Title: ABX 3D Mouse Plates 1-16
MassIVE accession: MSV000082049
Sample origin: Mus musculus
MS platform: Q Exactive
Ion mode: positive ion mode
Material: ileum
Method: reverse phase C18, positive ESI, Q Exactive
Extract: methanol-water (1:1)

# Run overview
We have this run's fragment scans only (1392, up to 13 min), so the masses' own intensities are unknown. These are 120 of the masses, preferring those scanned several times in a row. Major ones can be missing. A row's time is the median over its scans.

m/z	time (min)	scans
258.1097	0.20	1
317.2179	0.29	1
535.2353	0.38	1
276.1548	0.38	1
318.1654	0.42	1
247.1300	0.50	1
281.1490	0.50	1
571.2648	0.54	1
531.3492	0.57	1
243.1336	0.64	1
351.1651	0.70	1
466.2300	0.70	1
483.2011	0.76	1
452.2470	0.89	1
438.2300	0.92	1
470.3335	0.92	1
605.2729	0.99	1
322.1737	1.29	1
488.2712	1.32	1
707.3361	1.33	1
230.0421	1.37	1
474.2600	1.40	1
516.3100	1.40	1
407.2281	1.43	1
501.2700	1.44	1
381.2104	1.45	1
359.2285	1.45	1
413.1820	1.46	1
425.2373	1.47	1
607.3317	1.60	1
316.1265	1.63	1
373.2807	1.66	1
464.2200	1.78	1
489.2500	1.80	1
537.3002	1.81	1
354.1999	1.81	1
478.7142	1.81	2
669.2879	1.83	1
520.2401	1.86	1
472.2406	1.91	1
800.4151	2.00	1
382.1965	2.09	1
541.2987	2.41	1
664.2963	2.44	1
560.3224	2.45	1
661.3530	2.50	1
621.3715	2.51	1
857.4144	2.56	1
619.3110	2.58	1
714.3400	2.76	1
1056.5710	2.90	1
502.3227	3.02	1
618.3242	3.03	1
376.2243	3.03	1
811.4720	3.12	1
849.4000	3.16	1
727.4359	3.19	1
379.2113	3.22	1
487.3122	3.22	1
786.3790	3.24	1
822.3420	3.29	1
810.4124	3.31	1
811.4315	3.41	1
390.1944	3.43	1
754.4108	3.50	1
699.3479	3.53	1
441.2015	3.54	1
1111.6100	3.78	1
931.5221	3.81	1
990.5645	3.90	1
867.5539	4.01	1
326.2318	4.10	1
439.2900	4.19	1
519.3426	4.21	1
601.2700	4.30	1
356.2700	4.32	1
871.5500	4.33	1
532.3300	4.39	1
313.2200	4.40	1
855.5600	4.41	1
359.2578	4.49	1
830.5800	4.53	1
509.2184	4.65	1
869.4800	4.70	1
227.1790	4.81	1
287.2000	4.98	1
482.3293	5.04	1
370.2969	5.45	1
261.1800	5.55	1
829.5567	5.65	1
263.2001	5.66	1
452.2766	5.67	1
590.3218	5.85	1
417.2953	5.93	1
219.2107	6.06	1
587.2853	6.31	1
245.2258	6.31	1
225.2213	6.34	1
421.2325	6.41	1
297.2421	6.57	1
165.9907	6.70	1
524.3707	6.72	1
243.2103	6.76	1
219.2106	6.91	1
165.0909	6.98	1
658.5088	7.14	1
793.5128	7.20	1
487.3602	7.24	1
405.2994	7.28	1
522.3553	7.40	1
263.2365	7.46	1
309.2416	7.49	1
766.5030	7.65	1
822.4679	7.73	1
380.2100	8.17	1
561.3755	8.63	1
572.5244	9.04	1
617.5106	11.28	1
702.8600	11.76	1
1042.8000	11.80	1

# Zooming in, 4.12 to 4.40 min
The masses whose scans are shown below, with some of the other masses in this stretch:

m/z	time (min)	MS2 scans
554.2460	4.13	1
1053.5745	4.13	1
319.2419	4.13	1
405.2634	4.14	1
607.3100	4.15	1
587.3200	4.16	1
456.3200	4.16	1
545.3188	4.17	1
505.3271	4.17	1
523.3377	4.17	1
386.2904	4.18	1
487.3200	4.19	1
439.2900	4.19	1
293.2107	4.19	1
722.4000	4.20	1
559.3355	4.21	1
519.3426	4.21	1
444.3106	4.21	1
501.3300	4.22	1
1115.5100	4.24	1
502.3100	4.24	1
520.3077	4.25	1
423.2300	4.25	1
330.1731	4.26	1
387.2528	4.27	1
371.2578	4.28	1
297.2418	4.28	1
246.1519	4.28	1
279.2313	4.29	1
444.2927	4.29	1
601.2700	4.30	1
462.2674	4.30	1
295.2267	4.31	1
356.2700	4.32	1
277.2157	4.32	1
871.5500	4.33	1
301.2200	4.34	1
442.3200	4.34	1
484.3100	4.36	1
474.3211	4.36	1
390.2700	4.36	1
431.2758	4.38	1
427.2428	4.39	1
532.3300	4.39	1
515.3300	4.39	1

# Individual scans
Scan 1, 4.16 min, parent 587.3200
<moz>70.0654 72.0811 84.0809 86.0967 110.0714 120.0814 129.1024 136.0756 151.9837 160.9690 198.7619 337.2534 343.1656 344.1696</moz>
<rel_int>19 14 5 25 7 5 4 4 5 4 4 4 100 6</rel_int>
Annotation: By mass alone: 120.0814 C8H10N+, 110.0714 C5H8N3+, 86.0967 C5H12N+, 84.0809 C5H10N+, 72.0811 C4H10N+, 70.0654 C4H8N+. Commonly read as 86.0967 (leucine or isoleucine immonium), 70.0654 (proline immonium), though other structures fit.

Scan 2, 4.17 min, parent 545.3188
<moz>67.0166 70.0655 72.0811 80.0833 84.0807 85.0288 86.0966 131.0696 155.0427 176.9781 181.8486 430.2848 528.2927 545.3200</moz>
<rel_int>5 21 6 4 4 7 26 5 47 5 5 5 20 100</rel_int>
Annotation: Tentative composition C28H46N2NaO7+. Estimated probability 0.84.
Fragment ions: 70.0655 C4H8N+; 72.0811 C4H10N+; 84.0807 C5H10N+; 85.0288 C4H5O2+; 86.0966 C5H12N+; 131.0696 C6H11O3+; 155.0427 C4H8N2NaO3+; 176.9781 C3HN2O7+; 528.2927 C28H43NNaO7+; 545.3200 C28H46N2NaO7+ (precursor)

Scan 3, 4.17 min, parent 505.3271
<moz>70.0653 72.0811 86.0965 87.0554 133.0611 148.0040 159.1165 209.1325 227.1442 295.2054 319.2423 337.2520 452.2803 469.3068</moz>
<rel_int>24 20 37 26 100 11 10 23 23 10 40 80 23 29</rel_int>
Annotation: [M+H-H2O]+ of C28H46N2O7; a weak lead is Asn-CA, CC(CCC(=O)NC(CC(N)=O)C(=O)O)C1CCC2C3C(O)CC4CC(O)CCC4(C)C3CC(O)C12C or something close to it. Estimated probability 0.57. Likely class: Steroids and steroid derivatives.
Possible structures (probability): Asn-CA, CC(CCC(=O)NC(CC(N)=O)C(=O)O)C1CCC2C3C(O)CC4CC(O)CCC4(C)C3CC(O)C12C as [M+H-H2O]+, p=19%; CC(CCC(=O)NC(CC(N)=O)C(=O)O)C1CCC2C3C=CC4CC(O)CCC4(C)C3CC(O)C12C as [M+H]+ (in silico), p=3%; something else, p=78%
Fragment ions: 70.0653 C4H8N+; 72.0811 C4H10N+; 86.0965 C5H12N+; 87.0554 C3H7N2O+; 133.0611 C4H9N2O3+; 159.1165 C12H15+; 209.1325 C16H17+; 295.2054 C21H27O+; 337.2520 C24H33O+; 452.2803 C28H38NO4+; 469.3068 C28H41N2O4+

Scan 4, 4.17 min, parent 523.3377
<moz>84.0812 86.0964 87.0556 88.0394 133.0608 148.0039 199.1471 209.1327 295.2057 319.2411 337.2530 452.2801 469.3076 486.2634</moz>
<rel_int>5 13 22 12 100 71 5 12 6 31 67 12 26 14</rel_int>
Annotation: Comes out with scan 3, and together they fit one molecule, C28H46N2O7, as [M+H-H2O]+ there and [M+H]+ here. Likely Asn-CA, CC(CCC(=O)NC(CC(N)=O)C(=O)O)C1CCC2C3C(O)CC4CC(O)CCC4(C)C3CC(O)C12C or a close isomer (C28H46N2O7, [M+H]+). Estimated probability 0.85. Likely class: Steroids and steroid derivatives.
Possible structures for C28H46N2O7 [M+H]+ (probability): Asn-CA, CC(CCC(=O)NC(CC(N)=O)C(=O)O)C1CCC2C3C(O)CC4CC(O)CCC4(C)C3CC(O)C12C, p=24%; something else, p=76%
Fragment ions: 84.0812 C5H10N+; 86.0964 C5H12N+; 87.0556 C3H7N2O+; 88.0394 C3H6NO2+; 133.0608 C4H9N2O3+; 209.1327 C16H17+; 452.2801 C28H38NO4+; 469.3076 C28H41N2O4+

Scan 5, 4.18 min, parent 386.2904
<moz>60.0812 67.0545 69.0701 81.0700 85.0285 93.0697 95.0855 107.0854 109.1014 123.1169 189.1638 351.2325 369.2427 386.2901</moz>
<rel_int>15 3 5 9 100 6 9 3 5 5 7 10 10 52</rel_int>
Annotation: Fragments are those of a acylcarnitine. Mass fits CAR 14:1;O, C21H39NO5, as [M+H]+.
Fragment ions: 60.0812 C3H10N+; 69.0701 C5H9+; 81.0700 C6H9+; 85.0285 C4H5O2+; 93.0697 C7H9+; 95.0855 C7H11+; 109.1014 C8H13+; 123.1169 C9H15+; 189.1638 C14H21+; 386.2901 C21H40NO5+ (precursor)

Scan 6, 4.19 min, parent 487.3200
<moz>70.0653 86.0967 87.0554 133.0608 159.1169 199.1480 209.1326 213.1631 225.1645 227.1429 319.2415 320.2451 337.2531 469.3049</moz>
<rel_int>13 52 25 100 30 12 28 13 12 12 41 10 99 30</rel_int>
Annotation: Candidate ion formulas, none certain: C25H47N2O5S+ 0.52. If C25H47N2O5S+: assigned product ions: 227.1429 C16H19O+, 225.1645 C17H21+, 213.1631 C16H21+, 199.1480 C15H19+, 159.1169 C12H15+, 133.0608 C4H9N2O3+, 87.0554 C3H7N2O+, 86.0967 C5H12N+, 70.0653 C4H8N+.

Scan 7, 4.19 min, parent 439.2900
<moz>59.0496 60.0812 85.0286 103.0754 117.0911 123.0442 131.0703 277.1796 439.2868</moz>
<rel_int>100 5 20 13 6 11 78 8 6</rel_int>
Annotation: Likely formula C21H42O9 ([M+H]+, ion C21H43O9+). Estimated probability 0.95. Likely class: Organooxygen compounds.
Possible structures for C21H42O9 [M+H]+ (probability): CC(O)COC(C)COC(C)COC(C)COC(C)COC(C)COC(C)C(=O)O (in silico), p=17%; CC(O)COC(C)COC(C)COC(C)COC(C)COC(C)COCCC(=O)O, p=8%; something else, p=75%
Fragment ions: 59.0496 C3H7O+; 85.0286 C4H5O2+; 103.0754 C5H11O2+; 117.0911 C6H13O2+; 123.0442 C7H7O2+; 131.0703 C6H11O3+; 439.2868 C21H43O9+ (precursor)

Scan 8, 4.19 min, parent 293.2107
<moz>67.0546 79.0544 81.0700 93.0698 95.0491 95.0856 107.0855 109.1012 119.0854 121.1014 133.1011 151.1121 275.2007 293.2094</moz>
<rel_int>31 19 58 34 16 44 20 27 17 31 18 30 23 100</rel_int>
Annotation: Ion formula C18H29O3+; adduct and structure open. Estimated probability 1.00.
Fragment ions: 67.0546 C5H7+; 79.0544 C6H7+; 81.0700 C6H9+; 93.0698 C7H9+; 95.0491 C6H7O+; 95.0856 C7H11+; 107.0855 C8H11+; 109.1012 C8H13+; 119.0854 C9H11+; 121.1014 C9H13+; 133.1011 C10H13+; 151.1121 C10H15O+; 275.2007 C18H27O2+; 293.2094 C18H29O3+ (precursor)

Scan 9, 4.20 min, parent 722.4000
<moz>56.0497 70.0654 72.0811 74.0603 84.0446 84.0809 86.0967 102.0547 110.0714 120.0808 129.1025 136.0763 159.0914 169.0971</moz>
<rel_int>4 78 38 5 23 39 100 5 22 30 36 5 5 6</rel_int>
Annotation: By mass alone: 169.0971 C8H13N2O2+, 136.0763 C8H10NO+, 120.0808 C8H10N+, 110.0714 C5H8N3+, 102.0547 C4H8NO2+, 86.0967 C5H12N+, 84.0809 C5H10N+, 84.0446 C4H6NO+, 72.0811 C4H10N+, 70.0654 C4H8N+. Commonly read as 120.0808 (phenylalanine immonium), 110.0714 (histidine immonium), 86.0967 (leucine or isoleucine immonium), though other structures fit.

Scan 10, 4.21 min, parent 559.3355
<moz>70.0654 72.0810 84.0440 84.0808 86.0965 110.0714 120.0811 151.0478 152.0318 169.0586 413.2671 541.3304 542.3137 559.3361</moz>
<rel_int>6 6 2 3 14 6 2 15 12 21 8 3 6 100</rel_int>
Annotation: Tentative: Gln-CA (C29H48N2O7, [M+Na]+), CC(CCC(=O)NC(CCC(N)=O)C(=O)O)C1CCC2C3C(O)CC4CC(O)CCC4(C)C3CC(O)C12C, or a close isomer. Could also be Gln-aMCA (CC(CCC(=O)NC(CCC(N)=O)C(=O)O)C1CCC2C3C(O)C(O)C4CC(O)CCC4(C)C3CCC12C).
Fragment ions: 151.0478 C5H8N2NaO2+; 152.0318 C5H7NNaO3+; 169.0586 C5H10N2NaO3+; 559.3361 C29H48N2NaO7+ (precursor)

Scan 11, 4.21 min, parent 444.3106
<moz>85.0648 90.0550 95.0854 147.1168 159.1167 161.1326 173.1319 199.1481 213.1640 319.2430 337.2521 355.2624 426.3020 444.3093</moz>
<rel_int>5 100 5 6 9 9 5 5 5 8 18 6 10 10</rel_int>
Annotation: Likely formula C27H45NO6 ([M+H-2H2O]+, ion C27H42NO4+). Estimated probability 0.81.
Possible structures for C27H45NO6 [M+H-2H2O]+ (probability): Ala-aMCA, CC(NC(=O)CCC(C)C1CCC2C3C(O)C(O)C4CC(O)CCC4(C)C3CCC12C)C(=O)O (in silico), p=22%; something else, p=78%
Fragment ions: 85.0648 C5H9O+; 90.0550 C3H8NO2+; 95.0854 C7H11+; 147.1168 C11H15+; 159.1167 C12H15+; 161.1326 C12H17+; 173.1319 C13H17+; 199.1481 C15H19+; 213.1640 C16H21+; 319.2430 C24H31+; 337.2521 C24H33O+; 355.2624 C24H35O2+; 444.3093 C27H42NO4+ (precursor)

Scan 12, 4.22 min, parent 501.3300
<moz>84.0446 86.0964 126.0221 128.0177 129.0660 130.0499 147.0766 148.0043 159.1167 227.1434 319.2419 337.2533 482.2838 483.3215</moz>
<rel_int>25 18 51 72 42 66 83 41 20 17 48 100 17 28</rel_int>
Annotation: Tentatively Gln-CA, CC(CCC(=O)NC(CCC(N)=O)C(=O)O)C1CCC2C3C(O)CC4CC(O)CCC4(C)C3CC(O)C12C (C29H48N2O7, [M+H-2H2O]+). Estimated probability 0.51. Likely class: Steroids and steroid derivatives.
Possible structures for C29H48N2O7 [M+H-2H2O]+ (probability): Gln-CA, CC(CCC(=O)NC(CCC(N)=O)C(=O)O)C1CCC2C3C(O)CC4CC(O)CCC4(C)C3CC(O)C12C, p=51%; something else, p=49%
Fragment ions: 84.0446 C4H6NO+; 86.0964 C5H12N+; 129.0660 C5H9N2O2+; 130.0499 C5H8NO3+; 147.0766 C5H11N2O3+; 159.1167 C12H15+; 227.1434 C16H19O+; 319.2419 C24H31+; 337.2533 C24H33O+; 483.3215 C29H43N2O4+

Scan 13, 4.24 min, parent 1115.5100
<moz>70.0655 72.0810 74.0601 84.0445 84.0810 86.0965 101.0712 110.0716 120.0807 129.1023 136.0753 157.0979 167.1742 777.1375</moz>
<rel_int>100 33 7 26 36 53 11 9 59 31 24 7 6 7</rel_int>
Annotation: By mass alone: 136.0753 C8H10NO+, 120.0807 C8H10N+, 101.0712 C4H9N2O+, 86.0965 C5H12N+, 84.0810 C5H10N+, 84.0445 C4H6NO+, 74.0601 C3H8NO+, 72.0810 C4H10N+, 70.0655 C4H8N+. Commonly read as 136.0753 (tyrosine immonium), 120.0807 (phenylalanine immonium), 86.0965 (leucine or isoleucine immonium), though other structures fit.

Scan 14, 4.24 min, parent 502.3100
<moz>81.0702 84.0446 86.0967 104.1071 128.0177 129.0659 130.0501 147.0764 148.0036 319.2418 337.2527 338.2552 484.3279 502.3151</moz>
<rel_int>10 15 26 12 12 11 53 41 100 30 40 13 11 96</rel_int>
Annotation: By mass alone: 147.0764 C5H11N2O3+, 130.0501 C5H8NO3+, 129.0659 C5H9N2O2+, 104.1071 C5H14NO+, 86.0967 C5H12N+, 84.0446 C4H6NO+, 81.0702 C6H9+. Commonly read as 84.0446 (glutamate or glutamine fragment), though other structures fit.

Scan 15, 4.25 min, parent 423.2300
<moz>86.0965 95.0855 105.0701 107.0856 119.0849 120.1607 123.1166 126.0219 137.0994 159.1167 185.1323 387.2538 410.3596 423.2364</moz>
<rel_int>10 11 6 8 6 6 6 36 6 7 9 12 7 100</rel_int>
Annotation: Mass differences fit HCl to 387.2538. By mass alone: 159.1167 C12H15+, 123.1166 C9H15+, 119.0849 C9H11+, 107.0856 C8H11+, 105.0701 C8H9+, 95.0855 C7H11+, 86.0965 C5H12N+. Commonly read as 86.0965 (leucine or isoleucine immonium), though other structures fit.

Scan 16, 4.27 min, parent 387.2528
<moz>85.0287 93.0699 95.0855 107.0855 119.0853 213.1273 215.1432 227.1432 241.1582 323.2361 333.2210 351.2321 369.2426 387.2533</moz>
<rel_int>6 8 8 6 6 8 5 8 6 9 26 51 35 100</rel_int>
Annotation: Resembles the [M+H-2H2O]+ spectrum of 3alpha,6beta,7beta,12alpha-Tetrahydroxy-5beta-cholan-24-oic Acid (CC(CCC(=O)O)C1CCC2C3C(O)C(O)C4CC(O)CCC4(C)C3CC(O)C12C, m/z 389.2686); the precursor differs by -H2. That gives C24H35O4+. Treat the relationship as a lead only.
Fragment ions: 93.0699 C7H9+; 95.0855 C7H11+; 107.0855 C8H11+; 119.0853 C9H11+; 213.1273 C15H17O+; 215.1432 C15H19O+; 227.1432 C16H19O+; 241.1582 C17H21O+; 323.2361 C23H31O+; 333.2210 C24H29O+; 351.2321 C24H31O2+; 369.2426 C24H33O3+; 387.2533 C24H35O4+ (precursor)

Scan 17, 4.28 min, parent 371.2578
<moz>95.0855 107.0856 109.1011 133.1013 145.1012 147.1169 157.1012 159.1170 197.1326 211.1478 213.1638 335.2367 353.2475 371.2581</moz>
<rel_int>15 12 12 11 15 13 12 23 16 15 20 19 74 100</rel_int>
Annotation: Ion formula C24H35O3+; adduct and structure open. Estimated probability 1.00. Likely class: Steroids and steroid derivatives.
Fragment ions: 95.0855 C7H11+; 107.0856 C8H11+; 109.1011 C8H13+; 133.1013 C10H13+; 145.1012 C11H13+; 147.1169 C11H15+; 157.1012 C12H13+; 159.1170 C12H15+; 197.1326 C15H17+; 211.1478 C16H19+; 213.1638 C16H21+; 335.2367 C24H31O+; 353.2475 C24H33O2+; 371.2581 C24H35O3+ (precursor)

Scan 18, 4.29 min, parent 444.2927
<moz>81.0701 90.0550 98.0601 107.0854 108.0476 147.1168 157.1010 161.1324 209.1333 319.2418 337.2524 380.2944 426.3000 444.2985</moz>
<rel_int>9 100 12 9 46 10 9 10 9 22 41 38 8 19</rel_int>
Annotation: The ion is best explained as C27H42NO2S+.
Fragment ions: 81.0701 C6H9+; 90.0550 C3H8NO2+; 98.0601 C5H8NO+; 107.0854 C8H11+; 108.0476 C3H10NOS+; 147.1168 C11H15+; 157.1010 C12H13+; 161.1324 C12H17+; 209.1333 C16H17+; 319.2418 C24H31+; 337.2524 C24H33O+; 380.2944 C26H38NO+

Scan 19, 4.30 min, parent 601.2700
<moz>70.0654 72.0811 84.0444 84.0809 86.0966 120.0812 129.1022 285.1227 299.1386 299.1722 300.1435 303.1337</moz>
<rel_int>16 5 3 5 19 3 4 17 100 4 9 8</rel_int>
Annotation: Candidate ion formulas, none certain: C26H41N4O12+ 0.27. By mass alone: 86.0966 C5H12N+, 84.0809 C5H10N+, 70.0654 C4H8N+. Commonly read as 86.0966 (leucine or isoleucine immonium), 70.0654 (proline immonium), though other structures fit.

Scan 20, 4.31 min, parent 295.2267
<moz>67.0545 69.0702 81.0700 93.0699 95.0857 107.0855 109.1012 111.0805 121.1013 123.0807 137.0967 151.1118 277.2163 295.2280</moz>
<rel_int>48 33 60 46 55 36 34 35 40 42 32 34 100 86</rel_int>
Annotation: Ion formula C18H31O3+; adduct and structure open. Estimated probability 1.00.
Fragment ions: 67.0545 C5H7+; 69.0702 C5H9+; 81.0700 C6H9+; 93.0699 C7H9+; 95.0857 C7H11+; 107.0855 C8H11+; 109.1012 C8H13+; 111.0805 C7H11O+; 121.1013 C9H13+; 123.0807 C8H11O+; 137.0967 C9H13O+; 151.1118 C10H15O+; 277.2163 C18H29O2+; 295.2280 C18H31O3+ (precursor)

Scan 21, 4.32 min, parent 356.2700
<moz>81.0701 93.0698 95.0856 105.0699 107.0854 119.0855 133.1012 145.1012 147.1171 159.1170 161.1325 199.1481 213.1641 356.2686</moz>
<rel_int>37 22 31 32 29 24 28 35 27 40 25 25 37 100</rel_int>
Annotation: Candidate ion formulas, none certain: C22H34N3O+ 0.81. Top candidate: [M+H]+ of C22H33N3O. If C22H34N3O+: assigned product ions: 213.1641 C16H21+, 199.1481 C15H19+, 161.1325 C12H17+, 159.1170 C12H15+, 147.1171 C11H15+, 145.1012 C11H13+, 133.1012 C10H13+, 119.0855 C9H11+, 107.0854 C8H11+, 105.0699 C8H9+, 95.0856 C7H11+, 93.0698 C7H9+, 81.0701 C6H9+.

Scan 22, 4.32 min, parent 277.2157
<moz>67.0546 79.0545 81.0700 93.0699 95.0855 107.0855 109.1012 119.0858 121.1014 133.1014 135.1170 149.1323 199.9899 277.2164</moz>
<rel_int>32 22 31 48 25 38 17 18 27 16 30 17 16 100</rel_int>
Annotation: Ion formula C18H29O2+; adduct and structure open. Estimated probability 1.00.
Fragment ions: 67.0546 C5H7+; 79.0545 C6H7+; 81.0700 C6H9+; 93.0699 C7H9+; 95.0855 C7H11+; 107.0855 C8H11+; 109.1012 C8H13+; 119.0858 C9H11+; 121.1014 C9H13+; 133.1014 C10H13+; 135.1170 C10H15+; 149.1323 C11H17+; 277.2164 C18H29O2+ (precursor)

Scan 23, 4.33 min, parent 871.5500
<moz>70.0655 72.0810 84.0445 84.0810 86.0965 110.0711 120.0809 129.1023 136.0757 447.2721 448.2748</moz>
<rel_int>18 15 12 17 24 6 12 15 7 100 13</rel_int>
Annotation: By mass alone: 136.0757 C8H10NO+, 120.0809 C8H10N+, 110.0711 C5H8N3+, 86.0965 C5H12N+, 84.0810 C5H10N+, 84.0445 C4H6NO+, 72.0810 C4H10N+, 70.0655 C4H8N+. Commonly read as 86.0965 (leucine or isoleucine immonium), 84.0810 (lysine or pipecolate immonium), 70.0655 (proline immonium), though other structures fit.

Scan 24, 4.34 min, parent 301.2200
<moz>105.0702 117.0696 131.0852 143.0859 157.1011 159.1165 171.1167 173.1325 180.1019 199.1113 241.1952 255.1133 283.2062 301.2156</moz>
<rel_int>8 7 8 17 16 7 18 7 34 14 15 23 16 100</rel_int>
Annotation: No confident match or formula.

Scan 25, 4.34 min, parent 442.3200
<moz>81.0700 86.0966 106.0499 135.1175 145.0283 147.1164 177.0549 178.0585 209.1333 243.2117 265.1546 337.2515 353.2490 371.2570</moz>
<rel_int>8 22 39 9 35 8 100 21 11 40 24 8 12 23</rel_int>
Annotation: By mass alone: 147.1164 C11H15+, 106.0499 C3H8NO3+, 86.0966 C5H12N+, 81.0700 C6H9+. Commonly read as 86.0966 (leucine or isoleucine immonium), though other structures fit.

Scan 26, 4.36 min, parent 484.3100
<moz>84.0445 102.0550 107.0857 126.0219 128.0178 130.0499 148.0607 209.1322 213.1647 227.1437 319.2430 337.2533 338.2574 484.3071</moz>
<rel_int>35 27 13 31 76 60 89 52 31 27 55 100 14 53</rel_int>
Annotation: By mass alone: 148.0607 C5H10NO4+, 130.0499 C5H8NO3+, 107.0857 C8H11+, 102.0550 C4H8NO2+, 84.0445 C4H6NO+. Commonly read as 84.0445 (glutamate or glutamine fragment), though other structures fit.

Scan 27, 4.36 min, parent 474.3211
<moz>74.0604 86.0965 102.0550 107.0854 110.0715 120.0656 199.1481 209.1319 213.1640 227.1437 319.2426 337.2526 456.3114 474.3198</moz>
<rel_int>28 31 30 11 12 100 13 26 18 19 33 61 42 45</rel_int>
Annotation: Ion formula C28H44NO5+; adduct and structure open. Estimated probability 1.00. Likely class: Steroids and steroid derivatives.
Fragment ions: 74.0604 C3H8NO+; 86.0965 C5H12N+; 102.0550 C4H8NO2+; 107.0854 C8H11+; 120.0656 C4H10NO3+; 199.1481 C15H19+; 209.1319 C16H17+; 213.1640 C16H21+; 227.1437 C16H19O+; 337.2526 C24H33O+; 456.3114 C28H42NO4+; 474.3198 C28H44NO5+ (precursor)

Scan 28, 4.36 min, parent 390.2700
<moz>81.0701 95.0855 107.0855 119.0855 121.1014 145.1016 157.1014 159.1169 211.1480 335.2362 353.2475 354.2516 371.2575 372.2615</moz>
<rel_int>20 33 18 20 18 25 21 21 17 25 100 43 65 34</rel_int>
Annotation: Tentative composition C24H37O4+. The selected precursor is its M+1 isotope peak. Estimated probability 0.60.

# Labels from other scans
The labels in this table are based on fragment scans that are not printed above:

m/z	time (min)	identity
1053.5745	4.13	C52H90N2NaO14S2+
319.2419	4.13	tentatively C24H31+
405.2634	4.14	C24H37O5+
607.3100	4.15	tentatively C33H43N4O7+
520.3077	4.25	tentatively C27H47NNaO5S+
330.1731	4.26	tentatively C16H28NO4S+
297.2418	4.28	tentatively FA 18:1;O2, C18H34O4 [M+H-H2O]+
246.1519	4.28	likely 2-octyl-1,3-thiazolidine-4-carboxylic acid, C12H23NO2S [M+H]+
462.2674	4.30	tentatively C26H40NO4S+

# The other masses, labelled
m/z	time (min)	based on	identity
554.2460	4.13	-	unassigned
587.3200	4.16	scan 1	unassigned
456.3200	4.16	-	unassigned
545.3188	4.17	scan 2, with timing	probably [M+Na]+ of the molecule that gives 523.3377 (likely Asn-CA or an isomer)
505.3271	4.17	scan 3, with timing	probably [M+H-H2O]+ of the molecule that gives 523.3377 (likely Asn-CA or an isomer)
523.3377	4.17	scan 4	likely Asn-CA or an isomer, C28H46N2O7 [M+H]+
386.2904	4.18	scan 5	CAR 14:1;O, C21H39NO5 [M+H]+
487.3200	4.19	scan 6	unassigned
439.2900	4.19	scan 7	probably C21H42O9 [M+H]+
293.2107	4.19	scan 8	C18H29O3+
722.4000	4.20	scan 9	unassigned
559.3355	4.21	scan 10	tentatively Gln-CA or an isomer, C29H48N2O7 [M+Na]+
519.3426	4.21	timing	probably [M+H-H2O]+ of the molecule that gives 501.3300 (tentatively Gln-CA)
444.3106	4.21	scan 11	probably C27H45NO6 [M+H-2H2O]+
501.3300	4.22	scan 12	tentatively Gln-CA, C29H48N2O7 [M+H-2H2O]+
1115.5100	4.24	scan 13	unassigned
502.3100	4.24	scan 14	unassigned
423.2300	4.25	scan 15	unassigned
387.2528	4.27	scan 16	C24H35O4+
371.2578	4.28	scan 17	C24H35O3+
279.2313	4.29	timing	probably [M+H-2H2O]+ of the molecule that gives 297.2418 (tentatively FA 18:1;O2)
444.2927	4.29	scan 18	C27H42NO2S+
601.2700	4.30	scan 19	unassigned
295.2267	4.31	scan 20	C18H31O3+
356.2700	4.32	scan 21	unassigned
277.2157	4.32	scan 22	C18H29O2+
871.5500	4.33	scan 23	unassigned
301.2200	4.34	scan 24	unassigned
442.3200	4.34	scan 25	unassigned
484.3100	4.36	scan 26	unassigned
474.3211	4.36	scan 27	C28H44NO5+
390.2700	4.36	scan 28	perhaps an isotope peak of C24H37O4+
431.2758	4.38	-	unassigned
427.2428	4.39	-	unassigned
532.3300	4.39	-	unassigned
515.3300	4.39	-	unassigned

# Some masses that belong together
- At 4.17 min, 3 masses probably come from one molecule, likely Asn-CA or an isomer (C28H46N2O7): 523.3377 [M+H]+, 545.3188 [M+Na]+ and 505.3271 [M+H-H2O]+.
- At 4.22 min, 2 masses probably come from one molecule, tentatively Gln-CA (C29H48N2O7): 501.3300 [M+H-2H2O]+ and 519.3426 [M+H-H2O]+.
- At 4.28 min, 2 masses probably come from one molecule, tentatively FA 18:1;O2 (C18H34O4): 297.2418 [M+H-H2O]+ and 279.2313 [M+H-2H2O]+.